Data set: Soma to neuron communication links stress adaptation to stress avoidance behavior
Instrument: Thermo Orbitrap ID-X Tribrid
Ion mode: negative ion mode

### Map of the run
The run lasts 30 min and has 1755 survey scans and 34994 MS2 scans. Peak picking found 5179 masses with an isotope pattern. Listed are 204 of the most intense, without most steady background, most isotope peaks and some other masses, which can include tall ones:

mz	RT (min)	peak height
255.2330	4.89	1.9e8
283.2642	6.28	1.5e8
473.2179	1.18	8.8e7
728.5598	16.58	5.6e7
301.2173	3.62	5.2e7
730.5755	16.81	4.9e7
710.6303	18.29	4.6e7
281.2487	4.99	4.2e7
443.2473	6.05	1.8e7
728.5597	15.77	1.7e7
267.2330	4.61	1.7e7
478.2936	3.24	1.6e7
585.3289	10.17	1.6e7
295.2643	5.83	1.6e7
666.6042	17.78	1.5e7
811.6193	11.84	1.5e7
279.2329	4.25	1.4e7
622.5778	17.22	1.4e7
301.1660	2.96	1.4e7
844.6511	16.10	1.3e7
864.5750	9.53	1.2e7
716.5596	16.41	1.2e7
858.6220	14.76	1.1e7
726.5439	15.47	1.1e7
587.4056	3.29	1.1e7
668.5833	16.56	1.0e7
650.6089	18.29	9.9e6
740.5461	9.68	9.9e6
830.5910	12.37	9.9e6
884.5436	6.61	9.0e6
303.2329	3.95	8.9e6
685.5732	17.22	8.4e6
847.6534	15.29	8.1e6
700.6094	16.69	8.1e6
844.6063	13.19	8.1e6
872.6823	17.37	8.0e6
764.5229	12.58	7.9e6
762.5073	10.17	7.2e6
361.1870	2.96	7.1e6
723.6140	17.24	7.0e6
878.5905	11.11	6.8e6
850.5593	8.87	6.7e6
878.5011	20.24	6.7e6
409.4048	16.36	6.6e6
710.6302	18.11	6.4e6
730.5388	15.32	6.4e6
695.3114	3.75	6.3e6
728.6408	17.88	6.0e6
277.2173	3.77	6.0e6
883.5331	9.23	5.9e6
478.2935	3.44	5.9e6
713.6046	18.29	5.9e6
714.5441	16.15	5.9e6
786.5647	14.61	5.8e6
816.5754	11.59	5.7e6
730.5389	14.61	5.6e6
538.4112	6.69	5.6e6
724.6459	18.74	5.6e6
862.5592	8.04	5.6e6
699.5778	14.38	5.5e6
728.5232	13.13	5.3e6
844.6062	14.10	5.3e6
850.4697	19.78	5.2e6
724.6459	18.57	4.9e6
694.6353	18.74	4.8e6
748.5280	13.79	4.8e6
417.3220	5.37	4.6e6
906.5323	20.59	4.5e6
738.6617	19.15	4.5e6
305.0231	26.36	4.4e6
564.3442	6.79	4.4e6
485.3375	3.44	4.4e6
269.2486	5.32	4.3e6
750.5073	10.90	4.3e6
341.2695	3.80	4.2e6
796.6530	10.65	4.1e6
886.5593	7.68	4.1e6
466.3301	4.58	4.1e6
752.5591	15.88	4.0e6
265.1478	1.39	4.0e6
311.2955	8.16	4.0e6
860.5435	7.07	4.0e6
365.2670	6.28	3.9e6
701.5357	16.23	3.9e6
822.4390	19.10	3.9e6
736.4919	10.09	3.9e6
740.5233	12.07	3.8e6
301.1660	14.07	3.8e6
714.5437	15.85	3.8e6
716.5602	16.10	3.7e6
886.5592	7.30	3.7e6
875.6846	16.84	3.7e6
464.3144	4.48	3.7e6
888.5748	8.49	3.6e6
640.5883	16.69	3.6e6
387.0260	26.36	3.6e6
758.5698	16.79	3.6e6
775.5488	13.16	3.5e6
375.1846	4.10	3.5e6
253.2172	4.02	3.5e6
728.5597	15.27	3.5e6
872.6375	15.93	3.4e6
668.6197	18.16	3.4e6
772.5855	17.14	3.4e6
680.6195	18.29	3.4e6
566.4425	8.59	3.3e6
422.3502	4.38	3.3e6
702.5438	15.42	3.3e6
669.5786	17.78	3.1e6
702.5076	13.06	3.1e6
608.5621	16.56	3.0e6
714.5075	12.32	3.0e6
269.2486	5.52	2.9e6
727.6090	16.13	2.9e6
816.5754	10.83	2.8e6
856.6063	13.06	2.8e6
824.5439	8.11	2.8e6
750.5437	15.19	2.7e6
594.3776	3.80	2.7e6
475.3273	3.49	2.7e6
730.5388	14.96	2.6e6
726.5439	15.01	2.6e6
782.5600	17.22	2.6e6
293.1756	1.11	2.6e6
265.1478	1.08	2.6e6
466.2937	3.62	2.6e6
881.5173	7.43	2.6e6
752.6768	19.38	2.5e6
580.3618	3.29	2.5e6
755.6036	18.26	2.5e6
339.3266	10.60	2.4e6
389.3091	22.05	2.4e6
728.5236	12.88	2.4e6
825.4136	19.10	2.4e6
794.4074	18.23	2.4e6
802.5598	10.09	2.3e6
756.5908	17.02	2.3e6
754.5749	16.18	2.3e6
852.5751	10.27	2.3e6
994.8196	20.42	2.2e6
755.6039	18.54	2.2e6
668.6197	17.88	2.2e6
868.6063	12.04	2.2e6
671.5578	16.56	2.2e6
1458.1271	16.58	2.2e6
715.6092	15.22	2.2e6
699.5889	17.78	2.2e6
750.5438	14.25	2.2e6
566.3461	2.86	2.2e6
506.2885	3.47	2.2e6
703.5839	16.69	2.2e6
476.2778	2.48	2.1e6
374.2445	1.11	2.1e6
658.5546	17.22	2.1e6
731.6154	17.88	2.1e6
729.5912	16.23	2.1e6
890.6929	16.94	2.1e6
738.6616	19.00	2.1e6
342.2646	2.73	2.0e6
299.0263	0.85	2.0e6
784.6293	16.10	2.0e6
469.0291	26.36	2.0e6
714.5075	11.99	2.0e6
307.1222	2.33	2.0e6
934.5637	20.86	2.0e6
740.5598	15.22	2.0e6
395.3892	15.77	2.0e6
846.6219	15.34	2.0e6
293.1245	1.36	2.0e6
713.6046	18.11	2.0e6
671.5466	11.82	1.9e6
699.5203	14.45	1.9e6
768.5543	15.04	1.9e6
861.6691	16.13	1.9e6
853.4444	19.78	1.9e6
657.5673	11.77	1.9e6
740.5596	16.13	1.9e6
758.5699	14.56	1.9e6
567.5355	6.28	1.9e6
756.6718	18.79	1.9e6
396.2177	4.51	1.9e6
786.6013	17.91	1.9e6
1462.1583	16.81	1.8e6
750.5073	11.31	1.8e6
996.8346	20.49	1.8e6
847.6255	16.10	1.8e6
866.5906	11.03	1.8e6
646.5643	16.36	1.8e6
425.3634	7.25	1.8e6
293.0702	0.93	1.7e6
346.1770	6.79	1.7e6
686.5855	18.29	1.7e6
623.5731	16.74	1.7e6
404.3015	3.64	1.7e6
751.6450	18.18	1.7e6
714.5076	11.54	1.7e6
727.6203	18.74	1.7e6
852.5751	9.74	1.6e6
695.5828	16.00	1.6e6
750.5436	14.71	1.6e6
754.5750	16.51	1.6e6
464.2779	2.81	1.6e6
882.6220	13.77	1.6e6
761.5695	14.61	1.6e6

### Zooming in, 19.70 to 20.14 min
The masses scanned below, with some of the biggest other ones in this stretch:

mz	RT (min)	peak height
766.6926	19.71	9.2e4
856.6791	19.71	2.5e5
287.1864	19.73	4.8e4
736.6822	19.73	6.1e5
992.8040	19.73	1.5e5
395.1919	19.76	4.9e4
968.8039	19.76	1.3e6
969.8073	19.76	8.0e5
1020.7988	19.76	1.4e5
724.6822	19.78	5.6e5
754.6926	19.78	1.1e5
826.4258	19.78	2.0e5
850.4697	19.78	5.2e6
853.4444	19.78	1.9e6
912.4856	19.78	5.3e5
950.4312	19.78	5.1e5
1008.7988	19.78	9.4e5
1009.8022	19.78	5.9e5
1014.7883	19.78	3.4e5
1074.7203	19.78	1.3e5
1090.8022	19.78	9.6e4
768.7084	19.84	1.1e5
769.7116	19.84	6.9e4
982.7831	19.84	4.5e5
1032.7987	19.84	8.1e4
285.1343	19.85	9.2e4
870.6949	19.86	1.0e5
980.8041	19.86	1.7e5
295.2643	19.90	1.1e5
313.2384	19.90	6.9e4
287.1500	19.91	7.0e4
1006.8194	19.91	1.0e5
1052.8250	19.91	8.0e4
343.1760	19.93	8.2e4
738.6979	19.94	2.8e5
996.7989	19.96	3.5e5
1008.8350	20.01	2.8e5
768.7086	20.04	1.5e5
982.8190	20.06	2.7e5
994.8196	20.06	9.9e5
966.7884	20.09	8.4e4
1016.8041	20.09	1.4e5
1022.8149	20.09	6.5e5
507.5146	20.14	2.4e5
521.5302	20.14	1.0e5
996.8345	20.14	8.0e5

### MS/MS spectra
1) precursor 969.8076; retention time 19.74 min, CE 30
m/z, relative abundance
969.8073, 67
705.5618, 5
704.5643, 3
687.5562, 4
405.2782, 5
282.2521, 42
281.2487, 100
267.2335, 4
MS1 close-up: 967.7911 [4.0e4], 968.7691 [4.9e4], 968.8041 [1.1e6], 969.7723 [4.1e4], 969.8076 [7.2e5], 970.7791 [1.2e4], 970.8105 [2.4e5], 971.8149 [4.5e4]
A weak lead: PE 52:1, C57H112NO8P, [M-H]-. The selected precursor is its M+1 isotope peak.

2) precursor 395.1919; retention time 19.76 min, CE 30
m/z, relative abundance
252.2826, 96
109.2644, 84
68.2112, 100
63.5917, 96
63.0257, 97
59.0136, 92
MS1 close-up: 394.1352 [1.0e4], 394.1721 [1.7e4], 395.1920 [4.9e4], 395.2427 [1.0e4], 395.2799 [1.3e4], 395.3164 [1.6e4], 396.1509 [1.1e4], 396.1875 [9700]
Tentative composition C17H31O10-. This ion alone may not settle the call. Much of the strong signal is not assigned to this ion. The spectrum may be mixed.

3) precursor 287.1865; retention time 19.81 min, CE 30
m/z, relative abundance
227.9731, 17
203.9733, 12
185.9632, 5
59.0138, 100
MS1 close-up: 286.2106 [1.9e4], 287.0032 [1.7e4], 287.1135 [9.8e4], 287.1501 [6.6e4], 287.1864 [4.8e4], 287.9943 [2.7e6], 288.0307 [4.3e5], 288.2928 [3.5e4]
Tentative composition C15H27O5-. This ion alone may not settle the call. The spectrum may be mixed.
Annotated peaks:
- 59.0138 C2H3O2-

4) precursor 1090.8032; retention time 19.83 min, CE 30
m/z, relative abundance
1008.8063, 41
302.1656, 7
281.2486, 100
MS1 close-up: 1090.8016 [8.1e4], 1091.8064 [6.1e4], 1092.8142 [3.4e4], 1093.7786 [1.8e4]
Tentative composition C61H114NNaO11P-. This ion alone may not settle the call.
Annotated peaks:
- 281.2486 C18H33O2-

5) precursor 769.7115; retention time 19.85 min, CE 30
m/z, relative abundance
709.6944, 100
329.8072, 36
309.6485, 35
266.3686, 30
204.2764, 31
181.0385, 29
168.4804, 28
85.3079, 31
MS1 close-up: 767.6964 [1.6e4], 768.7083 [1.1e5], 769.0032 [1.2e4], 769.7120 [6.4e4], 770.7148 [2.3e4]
Ion formula C47H94NO6-; adduct and structure open. The selected precursor is its M+1 isotope peak.

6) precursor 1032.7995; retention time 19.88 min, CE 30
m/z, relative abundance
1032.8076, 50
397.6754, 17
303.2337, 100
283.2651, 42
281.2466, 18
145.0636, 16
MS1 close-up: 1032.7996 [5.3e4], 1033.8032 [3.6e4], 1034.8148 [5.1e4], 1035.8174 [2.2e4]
Tentative composition C61H111NO9P-.
Annotated peaks:
- 1032.8076 precursor
- 303.2337 C20H31O2-
- 283.2651 C18H35O2-
Chance of each structure for C61H112NO9P [M-H]-:
- CCCCCC=CCC=CCC=CCC=CCCCC(=O)OC(COC(=O)CCCCCCCCCCCCCCCCC)COP(=O)(O)OCCNC(=O)CCCCCCCCCCCCCCCCC 0.10
- none of these 0.90

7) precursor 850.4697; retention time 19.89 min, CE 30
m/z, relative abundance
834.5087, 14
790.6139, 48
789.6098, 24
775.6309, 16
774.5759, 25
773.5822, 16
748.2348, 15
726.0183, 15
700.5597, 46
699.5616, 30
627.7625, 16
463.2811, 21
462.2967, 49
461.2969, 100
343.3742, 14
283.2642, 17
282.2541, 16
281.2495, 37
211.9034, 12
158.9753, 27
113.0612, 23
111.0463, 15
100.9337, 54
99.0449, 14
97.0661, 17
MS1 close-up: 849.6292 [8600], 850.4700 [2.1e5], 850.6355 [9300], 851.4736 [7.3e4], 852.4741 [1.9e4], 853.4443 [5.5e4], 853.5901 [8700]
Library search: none. Formula: undetermined.

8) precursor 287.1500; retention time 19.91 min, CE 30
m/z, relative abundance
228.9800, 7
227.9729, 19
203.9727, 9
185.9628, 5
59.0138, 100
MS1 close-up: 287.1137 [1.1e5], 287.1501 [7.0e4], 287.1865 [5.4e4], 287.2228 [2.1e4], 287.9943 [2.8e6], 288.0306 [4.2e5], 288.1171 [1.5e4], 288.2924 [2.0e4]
Tentative composition C14H23O6-. The spectrum may be mixed.
Annotated peaks:
- 59.0138 C2H3O2-

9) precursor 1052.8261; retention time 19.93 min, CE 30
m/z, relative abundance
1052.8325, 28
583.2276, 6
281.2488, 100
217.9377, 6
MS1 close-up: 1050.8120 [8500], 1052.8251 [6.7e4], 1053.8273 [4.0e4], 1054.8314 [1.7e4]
Tentative composition C61H115NO10P-. This ion alone may not settle the call.
Annotated peaks:
- 1052.8325 precursor
- 281.2488 C18H33O2-

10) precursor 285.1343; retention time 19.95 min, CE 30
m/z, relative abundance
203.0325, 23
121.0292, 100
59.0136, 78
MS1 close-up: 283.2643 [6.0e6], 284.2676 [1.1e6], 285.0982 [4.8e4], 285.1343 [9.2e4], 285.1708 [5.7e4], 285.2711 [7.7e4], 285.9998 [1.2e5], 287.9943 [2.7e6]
Tentative composition C14H21O6-. The spectrum may be mixed.
Annotated peaks:
- 121.0292 C7H5O2-
- 59.0136 C2H3O2-

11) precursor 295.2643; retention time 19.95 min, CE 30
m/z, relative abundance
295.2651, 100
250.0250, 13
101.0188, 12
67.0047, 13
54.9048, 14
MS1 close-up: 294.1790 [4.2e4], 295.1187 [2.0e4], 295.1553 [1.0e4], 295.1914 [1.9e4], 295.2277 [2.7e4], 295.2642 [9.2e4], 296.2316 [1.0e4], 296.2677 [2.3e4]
Tentative composition C19H35O2-. This ion alone may not settle the call.

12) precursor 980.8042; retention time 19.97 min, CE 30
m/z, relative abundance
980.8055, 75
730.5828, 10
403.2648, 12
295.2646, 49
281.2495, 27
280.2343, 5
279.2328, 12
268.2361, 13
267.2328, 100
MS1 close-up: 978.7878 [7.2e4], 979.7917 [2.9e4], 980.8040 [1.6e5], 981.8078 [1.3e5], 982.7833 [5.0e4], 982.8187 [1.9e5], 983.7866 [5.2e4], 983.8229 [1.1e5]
Tentative composition C58H111NO8P-.
Annotated peaks:
- 980.8055 precursor
- 403.2648 C28H35O2-
- 295.2646 C19H35O2-
- 281.2495 C18H33O2-
- 279.2328 C18H31O2-
- 267.2328 C17H31O2-

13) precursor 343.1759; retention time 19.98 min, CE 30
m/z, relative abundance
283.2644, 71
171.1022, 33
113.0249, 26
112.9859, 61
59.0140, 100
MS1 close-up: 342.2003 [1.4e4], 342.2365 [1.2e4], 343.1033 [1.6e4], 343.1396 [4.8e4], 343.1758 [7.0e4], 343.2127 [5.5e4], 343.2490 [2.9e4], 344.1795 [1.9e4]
Tentative composition C17H27O7-. The spectrum may be mixed.
Annotated peaks:
- 171.1022 C9H15O3-
- 113.0249 C5H5O3-
- 59.0140 C2H3O2-

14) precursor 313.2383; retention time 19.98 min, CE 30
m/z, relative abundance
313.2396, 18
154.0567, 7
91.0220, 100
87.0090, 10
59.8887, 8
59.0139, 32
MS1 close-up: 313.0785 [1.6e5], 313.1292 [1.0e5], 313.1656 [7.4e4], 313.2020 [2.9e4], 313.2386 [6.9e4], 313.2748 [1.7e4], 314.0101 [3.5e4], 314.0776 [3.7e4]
Tentative composition C18H33O4-. This scan alone may not settle the call. Much of the strong signal is not assigned to this ion. The spectrum may be mixed.

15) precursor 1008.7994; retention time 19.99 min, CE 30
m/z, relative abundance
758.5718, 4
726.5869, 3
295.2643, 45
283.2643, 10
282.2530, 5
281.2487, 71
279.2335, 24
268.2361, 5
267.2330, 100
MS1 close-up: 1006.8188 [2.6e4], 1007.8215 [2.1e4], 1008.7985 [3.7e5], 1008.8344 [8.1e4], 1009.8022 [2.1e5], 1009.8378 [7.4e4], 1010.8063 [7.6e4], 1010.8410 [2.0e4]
Tentative composition C59H111NO9P-.
Annotated peaks:
- 758.5718 C42H81NO8P-
- 295.2643 C19H35O2-
- 283.2643 C18H35O2-
- 281.2487 C18H33O2-
- 279.2335 C18H31O2-
- 267.2330 C17H31O2-
Chance of each structure for C59H112NO9P [M-H]-:
- CCCCCCCC=CCCCCCCCC(=O)OCC(COP(=O)(O)OCCNC(=O)CCCCCCCC=CCCCCCCCC)OC(=O)CCCCCCCCCCCCCCCCCC (in silico) 0.10
- CCCCCCC=CCCCCCCCCCC(=O)NCCOP(=O)(O)OCC(COC(=O)CCCCCCCCCCCCCCCCC)OC(=O)CCCCCCCC=CCCCCCCCC 0.04
- none of these 0.86

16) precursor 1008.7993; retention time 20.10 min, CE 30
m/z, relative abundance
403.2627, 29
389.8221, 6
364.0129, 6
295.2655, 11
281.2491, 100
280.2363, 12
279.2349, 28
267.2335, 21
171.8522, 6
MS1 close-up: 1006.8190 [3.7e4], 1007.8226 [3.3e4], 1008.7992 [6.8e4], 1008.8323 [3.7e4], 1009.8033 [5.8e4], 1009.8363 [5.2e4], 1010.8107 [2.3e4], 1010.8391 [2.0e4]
Ion C59H111NO9P-, likely [M-H]- of C59H112NO9P; structure open. Likely class: Glycerophospholipids.
Annotated peaks:
- 403.2627 C21H40O5P-
- 281.2491 C18H33O2-
- 267.2335 C17H31O2-
Chance of each structure for C59H112NO9P [M-H]-:
- CCCCCCCCC=CCCCCCCCC(=O)OCC(COP(=O)(O)OCCNC(=O)CCCCCCCCCCCCCCCCC)OC(=O)CCCCCCCC=CCCCCCCCC 0.18
- CCCCCCCCC=CCCCCCCCCCCCCCCCC(=O)OC(COC(=O)CCCCCCCC=CCCCCCCCC)COP(=O)(O)OCCNC(=O)CCCCCCCCC 0.03
- none of these 0.79

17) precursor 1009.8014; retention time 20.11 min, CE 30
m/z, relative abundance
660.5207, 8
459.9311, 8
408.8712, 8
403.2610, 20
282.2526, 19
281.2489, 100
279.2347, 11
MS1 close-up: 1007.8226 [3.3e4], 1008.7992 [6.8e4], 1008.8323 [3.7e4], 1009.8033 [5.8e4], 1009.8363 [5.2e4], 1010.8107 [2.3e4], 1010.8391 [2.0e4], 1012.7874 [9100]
Ion C59H111NO9P-, likely [M-H]- of C59H112NO9P; structure open. Likely class: Glycerophospholipids. The selected precursor is its M+1 isotope peak.

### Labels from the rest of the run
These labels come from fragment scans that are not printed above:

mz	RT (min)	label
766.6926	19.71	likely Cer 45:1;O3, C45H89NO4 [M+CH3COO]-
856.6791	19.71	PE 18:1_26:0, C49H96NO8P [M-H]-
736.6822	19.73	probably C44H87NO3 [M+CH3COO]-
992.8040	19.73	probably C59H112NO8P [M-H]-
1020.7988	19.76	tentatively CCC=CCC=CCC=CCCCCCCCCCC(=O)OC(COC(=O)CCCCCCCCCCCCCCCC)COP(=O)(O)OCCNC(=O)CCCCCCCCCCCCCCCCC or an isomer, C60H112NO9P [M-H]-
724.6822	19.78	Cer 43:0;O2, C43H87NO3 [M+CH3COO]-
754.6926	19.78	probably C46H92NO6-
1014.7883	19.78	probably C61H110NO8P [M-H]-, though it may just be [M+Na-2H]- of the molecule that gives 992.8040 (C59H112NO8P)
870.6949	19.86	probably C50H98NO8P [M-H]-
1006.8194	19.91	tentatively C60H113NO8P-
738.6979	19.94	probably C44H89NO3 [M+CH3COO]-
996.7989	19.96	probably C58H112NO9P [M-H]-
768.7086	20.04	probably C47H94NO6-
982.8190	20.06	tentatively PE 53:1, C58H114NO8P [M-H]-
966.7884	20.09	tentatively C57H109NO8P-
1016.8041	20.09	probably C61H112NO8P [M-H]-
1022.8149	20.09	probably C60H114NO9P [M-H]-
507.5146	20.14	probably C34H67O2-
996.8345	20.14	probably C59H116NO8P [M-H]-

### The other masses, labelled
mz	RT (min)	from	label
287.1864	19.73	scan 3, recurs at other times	tentatively C15H27O5- (the spectrum may be mixed) (perhaps background, or a peak's tail)
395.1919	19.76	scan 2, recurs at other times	tentatively C17H31O10- (the spectrum may be mixed) (perhaps background, or a peak's tail)
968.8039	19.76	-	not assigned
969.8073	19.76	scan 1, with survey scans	probably an isotope peak of 968.8039
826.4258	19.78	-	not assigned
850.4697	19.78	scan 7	not assigned
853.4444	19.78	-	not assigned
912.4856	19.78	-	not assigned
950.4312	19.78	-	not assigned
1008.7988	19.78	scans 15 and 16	probably C59H112NO9P [M-H]-
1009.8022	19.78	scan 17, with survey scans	probably an isotope peak of 1008.7988
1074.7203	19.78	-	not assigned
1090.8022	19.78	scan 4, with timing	probably [M-H+CH3COONa]- of the molecule that gives 1008.7988 (C59H112NO9P)
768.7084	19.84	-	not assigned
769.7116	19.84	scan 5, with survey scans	probably an isotope peak of 768.7084
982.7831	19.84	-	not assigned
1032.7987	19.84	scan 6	tentatively C61H111NO9P-
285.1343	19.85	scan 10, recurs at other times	tentatively C14H21O6- (the spectrum may be mixed) (perhaps background, or a peak's tail)
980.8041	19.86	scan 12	tentatively C58H111NO8P-
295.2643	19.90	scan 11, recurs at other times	tentatively C19H35O2- (perhaps background, or a peak's tail)
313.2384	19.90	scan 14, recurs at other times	tentatively C18H33O4- (the spectrum may be mixed) (perhaps background, or a peak's tail)
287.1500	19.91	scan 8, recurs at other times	tentatively C14H23O6- (the spectrum may be mixed) (perhaps background, or a peak's tail)
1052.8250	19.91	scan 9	tentatively C61H115NO10P-
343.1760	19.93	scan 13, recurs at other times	tentatively C17H27O7- (the spectrum may be mixed) (perhaps background, or a peak's tail)
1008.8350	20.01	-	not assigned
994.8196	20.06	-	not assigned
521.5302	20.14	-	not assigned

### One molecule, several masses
- At 19.78 min, 2 masses probably come from one molecule, C59H112NO9P: 1008.7988 [M-H]- and 1090.8022 [M-H+CH3COONa]-.